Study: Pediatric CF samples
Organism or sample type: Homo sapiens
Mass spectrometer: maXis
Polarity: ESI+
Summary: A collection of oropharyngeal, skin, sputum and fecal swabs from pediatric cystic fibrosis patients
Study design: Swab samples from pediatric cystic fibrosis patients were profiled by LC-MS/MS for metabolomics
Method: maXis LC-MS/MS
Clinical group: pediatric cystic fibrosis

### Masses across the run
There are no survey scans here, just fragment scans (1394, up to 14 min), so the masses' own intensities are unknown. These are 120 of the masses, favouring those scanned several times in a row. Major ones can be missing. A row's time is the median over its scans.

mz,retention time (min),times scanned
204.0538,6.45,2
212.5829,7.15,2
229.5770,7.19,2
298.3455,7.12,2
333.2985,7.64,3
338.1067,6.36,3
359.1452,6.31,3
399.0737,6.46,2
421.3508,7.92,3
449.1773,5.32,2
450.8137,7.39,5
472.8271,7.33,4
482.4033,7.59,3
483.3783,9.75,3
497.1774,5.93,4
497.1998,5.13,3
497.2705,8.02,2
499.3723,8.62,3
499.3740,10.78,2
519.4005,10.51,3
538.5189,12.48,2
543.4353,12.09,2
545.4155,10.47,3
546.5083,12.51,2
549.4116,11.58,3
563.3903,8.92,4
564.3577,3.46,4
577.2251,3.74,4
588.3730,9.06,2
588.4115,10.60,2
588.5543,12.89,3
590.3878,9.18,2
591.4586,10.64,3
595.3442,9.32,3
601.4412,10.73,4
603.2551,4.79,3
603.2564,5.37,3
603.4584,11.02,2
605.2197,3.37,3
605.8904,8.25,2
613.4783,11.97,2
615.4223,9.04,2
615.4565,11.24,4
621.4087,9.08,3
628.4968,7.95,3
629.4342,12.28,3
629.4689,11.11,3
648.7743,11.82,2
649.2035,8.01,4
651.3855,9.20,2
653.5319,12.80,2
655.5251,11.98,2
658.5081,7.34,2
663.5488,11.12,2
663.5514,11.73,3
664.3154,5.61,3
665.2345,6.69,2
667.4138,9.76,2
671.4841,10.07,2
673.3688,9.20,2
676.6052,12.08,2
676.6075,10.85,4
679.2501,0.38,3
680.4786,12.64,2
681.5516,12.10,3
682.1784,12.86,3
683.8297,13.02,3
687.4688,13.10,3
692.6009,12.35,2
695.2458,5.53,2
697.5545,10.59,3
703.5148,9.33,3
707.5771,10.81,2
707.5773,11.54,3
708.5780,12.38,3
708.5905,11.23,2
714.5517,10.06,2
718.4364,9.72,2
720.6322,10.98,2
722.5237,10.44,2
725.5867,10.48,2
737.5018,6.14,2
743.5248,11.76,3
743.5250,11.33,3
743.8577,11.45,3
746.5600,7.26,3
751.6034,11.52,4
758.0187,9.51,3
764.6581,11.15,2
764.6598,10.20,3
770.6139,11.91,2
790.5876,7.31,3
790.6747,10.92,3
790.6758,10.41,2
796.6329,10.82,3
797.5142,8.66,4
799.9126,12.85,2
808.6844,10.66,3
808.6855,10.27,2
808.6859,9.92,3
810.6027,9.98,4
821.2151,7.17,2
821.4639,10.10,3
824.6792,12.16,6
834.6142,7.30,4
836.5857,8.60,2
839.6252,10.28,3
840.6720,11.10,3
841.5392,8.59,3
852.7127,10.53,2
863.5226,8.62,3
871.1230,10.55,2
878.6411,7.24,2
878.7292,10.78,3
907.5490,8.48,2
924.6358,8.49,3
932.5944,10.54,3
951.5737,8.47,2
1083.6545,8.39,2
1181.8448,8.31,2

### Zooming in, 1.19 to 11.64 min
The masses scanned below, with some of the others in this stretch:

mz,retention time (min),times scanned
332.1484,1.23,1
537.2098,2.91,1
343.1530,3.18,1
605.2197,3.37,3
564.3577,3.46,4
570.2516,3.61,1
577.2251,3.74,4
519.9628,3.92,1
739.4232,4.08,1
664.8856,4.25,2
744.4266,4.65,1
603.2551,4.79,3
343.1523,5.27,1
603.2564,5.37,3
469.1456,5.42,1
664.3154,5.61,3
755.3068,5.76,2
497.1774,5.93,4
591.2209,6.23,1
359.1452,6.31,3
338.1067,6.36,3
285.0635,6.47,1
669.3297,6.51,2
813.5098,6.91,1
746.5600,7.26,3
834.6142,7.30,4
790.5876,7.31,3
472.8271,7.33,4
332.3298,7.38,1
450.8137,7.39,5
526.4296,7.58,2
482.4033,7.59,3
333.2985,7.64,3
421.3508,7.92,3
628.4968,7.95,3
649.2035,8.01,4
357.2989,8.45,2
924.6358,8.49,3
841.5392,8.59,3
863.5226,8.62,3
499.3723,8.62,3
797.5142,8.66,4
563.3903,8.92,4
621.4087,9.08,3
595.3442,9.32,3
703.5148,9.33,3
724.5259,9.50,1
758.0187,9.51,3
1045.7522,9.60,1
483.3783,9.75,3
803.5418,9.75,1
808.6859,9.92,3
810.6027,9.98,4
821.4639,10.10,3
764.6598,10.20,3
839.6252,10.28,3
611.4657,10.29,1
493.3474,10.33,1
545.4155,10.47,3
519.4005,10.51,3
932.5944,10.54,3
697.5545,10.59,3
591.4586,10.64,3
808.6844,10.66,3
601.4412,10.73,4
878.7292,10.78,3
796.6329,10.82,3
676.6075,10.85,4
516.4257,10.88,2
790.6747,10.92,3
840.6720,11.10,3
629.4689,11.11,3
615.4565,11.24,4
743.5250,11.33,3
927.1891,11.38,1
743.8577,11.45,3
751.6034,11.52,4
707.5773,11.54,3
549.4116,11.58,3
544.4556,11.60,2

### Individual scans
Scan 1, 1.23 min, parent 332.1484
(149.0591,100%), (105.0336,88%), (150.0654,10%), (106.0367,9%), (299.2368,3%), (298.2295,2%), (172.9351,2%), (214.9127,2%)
The ion is C18H22NO5+. Another ion of the same compound would help confirm this.
Peak assignments:
- m/z 105.0336 C7H5O+
- m/z 149.0591 C9H9O2+

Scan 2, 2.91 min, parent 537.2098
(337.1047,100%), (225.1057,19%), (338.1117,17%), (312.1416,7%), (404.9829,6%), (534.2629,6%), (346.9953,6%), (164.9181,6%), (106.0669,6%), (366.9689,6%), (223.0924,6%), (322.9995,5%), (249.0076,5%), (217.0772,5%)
Tentative composition C30H33O9+.
Peak assignments:
- m/z 337.1047 C20H17O5+

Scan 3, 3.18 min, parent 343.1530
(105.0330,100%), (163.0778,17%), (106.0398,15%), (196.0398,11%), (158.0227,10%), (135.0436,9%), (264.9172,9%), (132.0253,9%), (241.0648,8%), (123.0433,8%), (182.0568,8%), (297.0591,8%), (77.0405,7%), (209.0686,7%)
Likely formula C20H22O5 ([M+H]+, ion C20H23O5+).
Possible structures for C20H22O5 [M+H]+ (probability):
- 2-(2-benzoyloxypropoxy)propyl benzoate, CC(COC(=O)c1ccccc1)OCC(C)OC(=O)c1ccccc1 20%
- Di(propylene glycol) dibenzoate, CC(COCC(C)OC(=O)c1ccccc1)OC(=O)c1ccccc1 17%
- not listed 63%
Peak assignments:
- m/z 105.0330 C7H5O+
- m/z 123.0433 C7H7O2+
- m/z 135.0436 C8H7O2+

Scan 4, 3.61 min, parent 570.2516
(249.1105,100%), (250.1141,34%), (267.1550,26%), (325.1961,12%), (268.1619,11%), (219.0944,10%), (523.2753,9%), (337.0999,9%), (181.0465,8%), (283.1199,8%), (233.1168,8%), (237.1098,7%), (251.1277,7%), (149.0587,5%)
Likely formula C27H36O12 ([M+NH4]+, ion C27H40NO12+).
Peak assignments:
- m/z 149.0587 C9H9O2+
- m/z 233.1168 C14H17O3+
- m/z 249.1105 C14H17O4+
- m/z 251.1277 C14H19O4+

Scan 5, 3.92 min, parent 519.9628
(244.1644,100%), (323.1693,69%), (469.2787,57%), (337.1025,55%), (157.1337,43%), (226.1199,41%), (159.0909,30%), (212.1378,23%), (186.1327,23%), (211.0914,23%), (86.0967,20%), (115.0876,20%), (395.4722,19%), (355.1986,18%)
Low-mass fragments fit 159.0909 C10H11N2+, 157.1337 C8H17N2O+, 86.0967 C5H12N+. Commonly read as 159.0909 (tryptophan immonium), 86.0967 (leucine or isoleucine immonium), though other structures fit.

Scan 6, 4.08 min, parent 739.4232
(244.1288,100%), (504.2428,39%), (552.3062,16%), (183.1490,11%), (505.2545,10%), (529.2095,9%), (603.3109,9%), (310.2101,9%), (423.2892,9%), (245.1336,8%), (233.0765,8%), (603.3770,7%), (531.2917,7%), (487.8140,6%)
The ion is best explained as C42H53F2N8O2+.
Peak assignments:
- m/z 183.1490 C10H19N2O+
- m/z 244.1288 C11H14N7+
- m/z 423.2892 C26H36FN4+
- m/z 505.2545 C35H34FO2+
- m/z 603.3109 C38H40FN4O2+

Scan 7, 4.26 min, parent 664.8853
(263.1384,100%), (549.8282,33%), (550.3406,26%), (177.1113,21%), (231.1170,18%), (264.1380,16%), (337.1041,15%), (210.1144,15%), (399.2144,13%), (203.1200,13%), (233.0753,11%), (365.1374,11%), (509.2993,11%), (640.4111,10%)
Unassigned.

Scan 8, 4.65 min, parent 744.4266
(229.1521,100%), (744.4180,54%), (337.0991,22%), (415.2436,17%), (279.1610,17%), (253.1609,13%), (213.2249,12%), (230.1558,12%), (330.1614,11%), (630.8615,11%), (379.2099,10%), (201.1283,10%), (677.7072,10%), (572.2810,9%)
No annotation.

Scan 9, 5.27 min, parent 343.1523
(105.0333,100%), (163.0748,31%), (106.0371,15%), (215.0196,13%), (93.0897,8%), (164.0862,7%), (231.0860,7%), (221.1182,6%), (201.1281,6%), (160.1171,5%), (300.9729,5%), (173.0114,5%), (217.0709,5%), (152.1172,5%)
Likely formula C20H22O5 ([M+H]+, ion C20H23O5+).
Possible structures for C20H22O5 [M+H]+ (probability):
- Di(propylene glycol) dibenzoate, CC(COCC(C)OC(=O)c1ccccc1)OC(=O)c1ccccc1 21%
- 2-(2-benzoyloxypropoxy)propyl benzoate, CC(COC(=O)c1ccccc1)OCC(C)OC(=O)c1ccccc1 6%
- not listed 73%
Peak assignments:
- m/z 105.0333 C7H5O+
- m/z 163.0748 C10H11O2+

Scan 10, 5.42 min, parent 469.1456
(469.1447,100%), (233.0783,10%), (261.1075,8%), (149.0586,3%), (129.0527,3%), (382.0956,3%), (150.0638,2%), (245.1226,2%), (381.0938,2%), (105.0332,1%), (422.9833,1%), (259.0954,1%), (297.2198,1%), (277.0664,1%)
Likely formula C23H26O9 ([M+Na]+, ion C23H26NaO9+). Another ion of the same compound would help confirm this.
Peak assignments:
- m/z 105.0332 C7H5O+
- m/z 129.0527 C4H10NaO3+
- m/z 149.0586 C9H9O2+
- m/z 233.0783 C11H14NaO4+
- m/z 259.0954 C15H15O4+
- m/z 277.0664 C12H14NaO6+
- m/z 469.1447 C23H26NaO9+ (precursor)

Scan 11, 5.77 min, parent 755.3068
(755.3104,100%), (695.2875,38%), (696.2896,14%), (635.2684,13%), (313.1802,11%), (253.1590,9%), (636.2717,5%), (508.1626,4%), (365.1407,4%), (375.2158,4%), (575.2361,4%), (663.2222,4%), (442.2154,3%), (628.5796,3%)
The ion is C34H52NaO17+.
Peak assignments:
- m/z 253.1590 C18H21O+
- m/z 313.1802 C20H25O3+
- m/z 365.1407 C13H26NaO10+
- m/z 375.2158 C22H31O5+
- m/z 695.2875 C32H48NaO15+ (C2H4O2 lost)
- m/z 755.3104 C34H52NaO17+ (precursor)

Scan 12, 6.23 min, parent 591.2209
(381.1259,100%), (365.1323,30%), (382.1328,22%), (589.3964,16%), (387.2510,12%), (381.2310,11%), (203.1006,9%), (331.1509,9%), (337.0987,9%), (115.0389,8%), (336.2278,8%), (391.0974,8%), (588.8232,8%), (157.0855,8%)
Low-mass fragments fit 157.0855 C8H13O3+, 115.0389 C5H7O3+.

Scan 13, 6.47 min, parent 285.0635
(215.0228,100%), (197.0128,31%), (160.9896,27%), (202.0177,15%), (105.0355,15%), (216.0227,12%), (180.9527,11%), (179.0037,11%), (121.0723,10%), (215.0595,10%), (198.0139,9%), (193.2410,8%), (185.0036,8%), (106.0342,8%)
Tentative formulas, best first: C10H13N4O4S+, score 0.11.

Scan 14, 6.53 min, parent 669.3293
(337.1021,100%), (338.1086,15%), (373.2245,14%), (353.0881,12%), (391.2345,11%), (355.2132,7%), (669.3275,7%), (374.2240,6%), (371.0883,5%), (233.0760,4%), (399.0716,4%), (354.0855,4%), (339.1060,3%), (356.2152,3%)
Formula C36H41FN8O4 ([M+H]+), rings plus double bonds: 20. No structure assigned.
Peak assignments:
- m/z 338.1086 C22H13FN3+
- m/z 669.3275 C36H42FN8O4+ (precursor)

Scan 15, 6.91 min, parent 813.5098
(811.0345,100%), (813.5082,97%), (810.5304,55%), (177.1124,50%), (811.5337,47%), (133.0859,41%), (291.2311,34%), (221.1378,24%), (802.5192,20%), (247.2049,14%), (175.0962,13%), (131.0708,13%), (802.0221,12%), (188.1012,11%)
Low-mass fragments fit 133.0859 C6H13O3+. Commonly read as 133.0859 (polyethylene glycol unit), though other structures fit.

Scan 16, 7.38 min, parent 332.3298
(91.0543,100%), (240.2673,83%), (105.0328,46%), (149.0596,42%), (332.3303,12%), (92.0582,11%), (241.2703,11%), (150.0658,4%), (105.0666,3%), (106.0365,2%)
The ion is C23H42N+. Likely class: Benzene and substituted derivatives.
Peak assignments:
- m/z 91.0543 C7H7+
- m/z 240.2673 C16H34N+ (C7H8 lost)
- m/z 332.3303 C23H42N+ (precursor)

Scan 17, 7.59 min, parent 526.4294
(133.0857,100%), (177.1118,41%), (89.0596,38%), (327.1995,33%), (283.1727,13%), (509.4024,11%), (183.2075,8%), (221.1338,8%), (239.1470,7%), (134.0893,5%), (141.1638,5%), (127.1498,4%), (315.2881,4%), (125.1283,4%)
Likely formula C27H56O8 ([M+NH4]+, ion C27H60NO8+).
Possible structures for C27H56O8 [M+NH4]+ (probability):
- CCCCCCCCCCCCCOCCOCCOCCOCCOCCOCCOCCO 19%
- CCCCCCCCCCCC(C)OCCOCCOCCOCCOCCOCCOCCO (in silico) 10%
- not listed 71%
Peak assignments:
- m/z 141.1638 C10H21+
- m/z 239.1470 C10H23O6+
- m/z 327.1995 C14H31O8+
- m/z 509.4024 C27H57O8+ (NH3 lost)

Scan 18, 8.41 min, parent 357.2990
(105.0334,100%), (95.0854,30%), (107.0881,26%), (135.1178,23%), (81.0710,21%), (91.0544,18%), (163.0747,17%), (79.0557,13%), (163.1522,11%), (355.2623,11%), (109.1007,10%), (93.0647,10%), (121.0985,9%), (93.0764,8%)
The ion is C21H41O4+.
Peak assignments:
- m/z 91.0544 C7H7+
- m/z 95.0854 C7H11+
- m/z 105.0334 C7H5O+
- m/z 109.1007 C8H13+

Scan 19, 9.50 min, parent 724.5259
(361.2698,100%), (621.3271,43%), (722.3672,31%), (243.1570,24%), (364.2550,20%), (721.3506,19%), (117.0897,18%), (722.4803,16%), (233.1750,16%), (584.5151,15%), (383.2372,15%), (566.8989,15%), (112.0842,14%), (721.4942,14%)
Tentative composition C41H75NO7P+.

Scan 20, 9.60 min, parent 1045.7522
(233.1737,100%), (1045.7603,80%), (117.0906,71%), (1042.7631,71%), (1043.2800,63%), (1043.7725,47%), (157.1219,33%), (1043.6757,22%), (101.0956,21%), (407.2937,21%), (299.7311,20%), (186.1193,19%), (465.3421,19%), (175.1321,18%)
Low-mass fragments fit 157.1219 C9H17O2+.

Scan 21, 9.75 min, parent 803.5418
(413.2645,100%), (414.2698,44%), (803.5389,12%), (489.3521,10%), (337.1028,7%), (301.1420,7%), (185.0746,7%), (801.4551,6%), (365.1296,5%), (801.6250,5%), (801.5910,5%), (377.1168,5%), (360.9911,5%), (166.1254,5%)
The ion is C48H76NaO8+.
Peak assignments:
- m/z 301.1420 C18H21O4+
- m/z 337.1028 C18H18NaO5+
- m/z 413.2645 C24H38NaO4+
- m/z 489.3521 C28H50NaO5+
- m/z 803.5389 C48H76NaO8+ (precursor)

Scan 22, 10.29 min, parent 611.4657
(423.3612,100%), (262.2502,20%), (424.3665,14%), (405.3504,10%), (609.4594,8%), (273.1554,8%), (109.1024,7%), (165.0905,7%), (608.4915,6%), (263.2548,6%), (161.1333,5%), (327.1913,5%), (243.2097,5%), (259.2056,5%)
The ion is C39H63O5+.
Peak assignments:
- m/z 165.0905 C10H13O2+
- m/z 243.2097 C18H27+
- m/z 259.2056 C18H27O+
- m/z 405.3504 C30H45+
- m/z 423.3612 C30H47O+

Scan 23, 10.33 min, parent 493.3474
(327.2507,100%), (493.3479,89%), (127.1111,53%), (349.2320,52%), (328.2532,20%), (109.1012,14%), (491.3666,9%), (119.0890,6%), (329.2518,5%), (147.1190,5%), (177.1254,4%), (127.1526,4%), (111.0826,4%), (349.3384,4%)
Tentative composition C27H50NaO6+.
Peak assignments:
- m/z 109.1012 C8H13+
- m/z 127.1111 C8H15O+
- m/z 177.1254 C10H18NaO+
- m/z 493.3479 C27H50NaO6+ (precursor)

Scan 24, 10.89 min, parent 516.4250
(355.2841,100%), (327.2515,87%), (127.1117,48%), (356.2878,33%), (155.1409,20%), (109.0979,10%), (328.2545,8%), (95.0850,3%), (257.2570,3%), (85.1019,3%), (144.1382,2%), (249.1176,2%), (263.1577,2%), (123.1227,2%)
Likely formula C29H54O6 ([M+NH4]+, ion C29H58NO6+). Likely class: Glycerolipids.
Peak assignments:
- m/z 127.1117 C8H15O+
- m/z 327.2515 C19H35O4+
- m/z 355.2841 C21H39O4+

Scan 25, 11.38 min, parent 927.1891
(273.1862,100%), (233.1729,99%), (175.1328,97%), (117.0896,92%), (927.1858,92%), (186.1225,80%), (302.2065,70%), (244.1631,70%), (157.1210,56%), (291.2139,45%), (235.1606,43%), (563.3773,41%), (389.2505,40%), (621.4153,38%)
Unassigned.

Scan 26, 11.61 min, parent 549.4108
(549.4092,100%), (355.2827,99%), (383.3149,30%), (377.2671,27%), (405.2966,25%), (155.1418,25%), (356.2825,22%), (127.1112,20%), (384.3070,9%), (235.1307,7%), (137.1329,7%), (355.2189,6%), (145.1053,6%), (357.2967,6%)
Likely formula C31H58O6 ([M+Na]+, ion C31H58NaO6+).
Peak assignments:
- m/z 127.1112 C8H15O+
- m/z 137.1329 C10H17+
- m/z 155.1418 C10H19O+
- m/z 235.1307 C12H20NaO3+
- m/z 377.2671 C21H38NaO4+
- m/z 383.3149 C23H43O4+
- m/z 405.2966 C23H42NaO4+
- m/z 549.4092 C31H58NaO6+ (precursor)

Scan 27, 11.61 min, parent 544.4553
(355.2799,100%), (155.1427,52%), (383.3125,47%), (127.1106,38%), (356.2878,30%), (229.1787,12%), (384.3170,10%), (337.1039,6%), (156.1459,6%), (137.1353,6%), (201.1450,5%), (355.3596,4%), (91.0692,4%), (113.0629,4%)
Elutes with scan 26, and the two masses fit one molecule, C31H58O6, as [M+Na]+ there and [M+NH4]+ here. So this ion is probably C31H62NO6+.
Peak assignments:
- m/z 127.1106 C8H15O+
- m/z 155.1427 C10H19O+
- m/z 229.1787 C13H25O3+
- m/z 383.3125 C23H43O4+

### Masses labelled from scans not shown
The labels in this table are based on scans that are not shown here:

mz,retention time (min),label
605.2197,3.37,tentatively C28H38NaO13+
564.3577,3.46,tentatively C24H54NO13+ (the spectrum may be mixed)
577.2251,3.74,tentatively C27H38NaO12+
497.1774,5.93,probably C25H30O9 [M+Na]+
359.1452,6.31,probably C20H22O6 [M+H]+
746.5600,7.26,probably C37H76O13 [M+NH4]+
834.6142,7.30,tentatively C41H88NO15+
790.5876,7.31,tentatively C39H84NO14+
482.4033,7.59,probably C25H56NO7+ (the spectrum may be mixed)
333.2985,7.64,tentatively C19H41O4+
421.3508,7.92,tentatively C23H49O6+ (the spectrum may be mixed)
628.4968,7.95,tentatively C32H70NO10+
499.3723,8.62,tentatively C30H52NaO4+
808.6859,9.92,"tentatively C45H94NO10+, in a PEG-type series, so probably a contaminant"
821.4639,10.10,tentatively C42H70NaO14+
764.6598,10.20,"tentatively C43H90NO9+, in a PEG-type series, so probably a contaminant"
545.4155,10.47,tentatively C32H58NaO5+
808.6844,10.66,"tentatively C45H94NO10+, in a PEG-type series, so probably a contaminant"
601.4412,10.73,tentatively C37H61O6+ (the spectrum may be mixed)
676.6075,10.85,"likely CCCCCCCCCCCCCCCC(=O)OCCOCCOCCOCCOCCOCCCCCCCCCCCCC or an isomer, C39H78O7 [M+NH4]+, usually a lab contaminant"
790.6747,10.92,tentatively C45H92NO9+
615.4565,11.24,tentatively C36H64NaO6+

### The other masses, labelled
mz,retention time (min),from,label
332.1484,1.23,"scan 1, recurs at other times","probably C18H22NO5+ (perhaps background, or a peak's tail)"
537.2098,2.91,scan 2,tentatively C30H33O9+
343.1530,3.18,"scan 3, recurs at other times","probably C20H22O5 [M+H]+ (perhaps background, or a peak's tail)"
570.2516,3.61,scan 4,probably C27H36O12 [M+NH4]+
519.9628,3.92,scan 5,unknown
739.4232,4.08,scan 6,C42H53F2N8O2+
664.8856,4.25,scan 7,unknown
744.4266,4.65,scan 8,unknown
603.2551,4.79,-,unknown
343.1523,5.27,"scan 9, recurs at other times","probably C20H22O5 [M+H]+ (perhaps background, or a peak's tail)"
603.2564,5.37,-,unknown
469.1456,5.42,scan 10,probably C23H26O9 [M+Na]+
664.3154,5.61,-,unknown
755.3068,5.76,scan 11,C34H52NaO17+
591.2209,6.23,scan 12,unknown
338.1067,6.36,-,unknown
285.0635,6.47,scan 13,unknown
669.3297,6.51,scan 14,probably C36H41FN8O4 [M+H]+
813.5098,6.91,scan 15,unknown
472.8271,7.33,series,"likely an ethoxylated polymer, in a series 44.026 Da apart in neutral mass"
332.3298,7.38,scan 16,C23H42N+
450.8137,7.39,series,"likely an ethoxylated polymer, in a series 44.026 Da apart in neutral mass"
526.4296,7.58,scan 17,probably C27H56O8 [M+NH4]+
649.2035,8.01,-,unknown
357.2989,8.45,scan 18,C21H41O4+
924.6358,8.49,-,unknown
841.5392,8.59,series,"likely an ethoxylated polymer, in a series 44.026 Da apart in neutral mass"
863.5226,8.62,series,"likely an ethoxylated polymer, in a series 44.026 Da apart in neutral mass"
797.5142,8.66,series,"likely an ethoxylated polymer, in a series 44.026 Da apart in neutral mass"
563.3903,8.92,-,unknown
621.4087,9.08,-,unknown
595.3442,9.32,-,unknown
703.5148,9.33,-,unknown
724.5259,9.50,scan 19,tentatively C41H75NO7P+
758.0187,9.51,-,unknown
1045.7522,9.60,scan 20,unknown
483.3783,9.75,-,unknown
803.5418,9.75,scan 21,C48H76NaO8+
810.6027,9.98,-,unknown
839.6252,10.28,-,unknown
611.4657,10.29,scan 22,C39H63O5+
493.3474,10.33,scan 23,tentatively C27H50NaO6+
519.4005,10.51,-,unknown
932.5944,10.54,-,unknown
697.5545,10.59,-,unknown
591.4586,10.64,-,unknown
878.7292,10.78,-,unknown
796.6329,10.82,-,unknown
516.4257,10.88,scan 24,probably C29H54O6 [M+NH4]+
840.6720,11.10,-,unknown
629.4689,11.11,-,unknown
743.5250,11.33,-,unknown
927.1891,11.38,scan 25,unknown
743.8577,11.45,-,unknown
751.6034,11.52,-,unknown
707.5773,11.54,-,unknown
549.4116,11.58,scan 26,probably C31H58O6 [M+Na]+
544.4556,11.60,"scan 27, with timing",probably [M+NH4]+ of the molecule that gives 549.4116 (C31H58O6)

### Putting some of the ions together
- At 11.58 min, 2 masses probably come from one molecule, C31H58O6: 549.4116 [M+Na]+ and 544.4556 [M+NH4]+.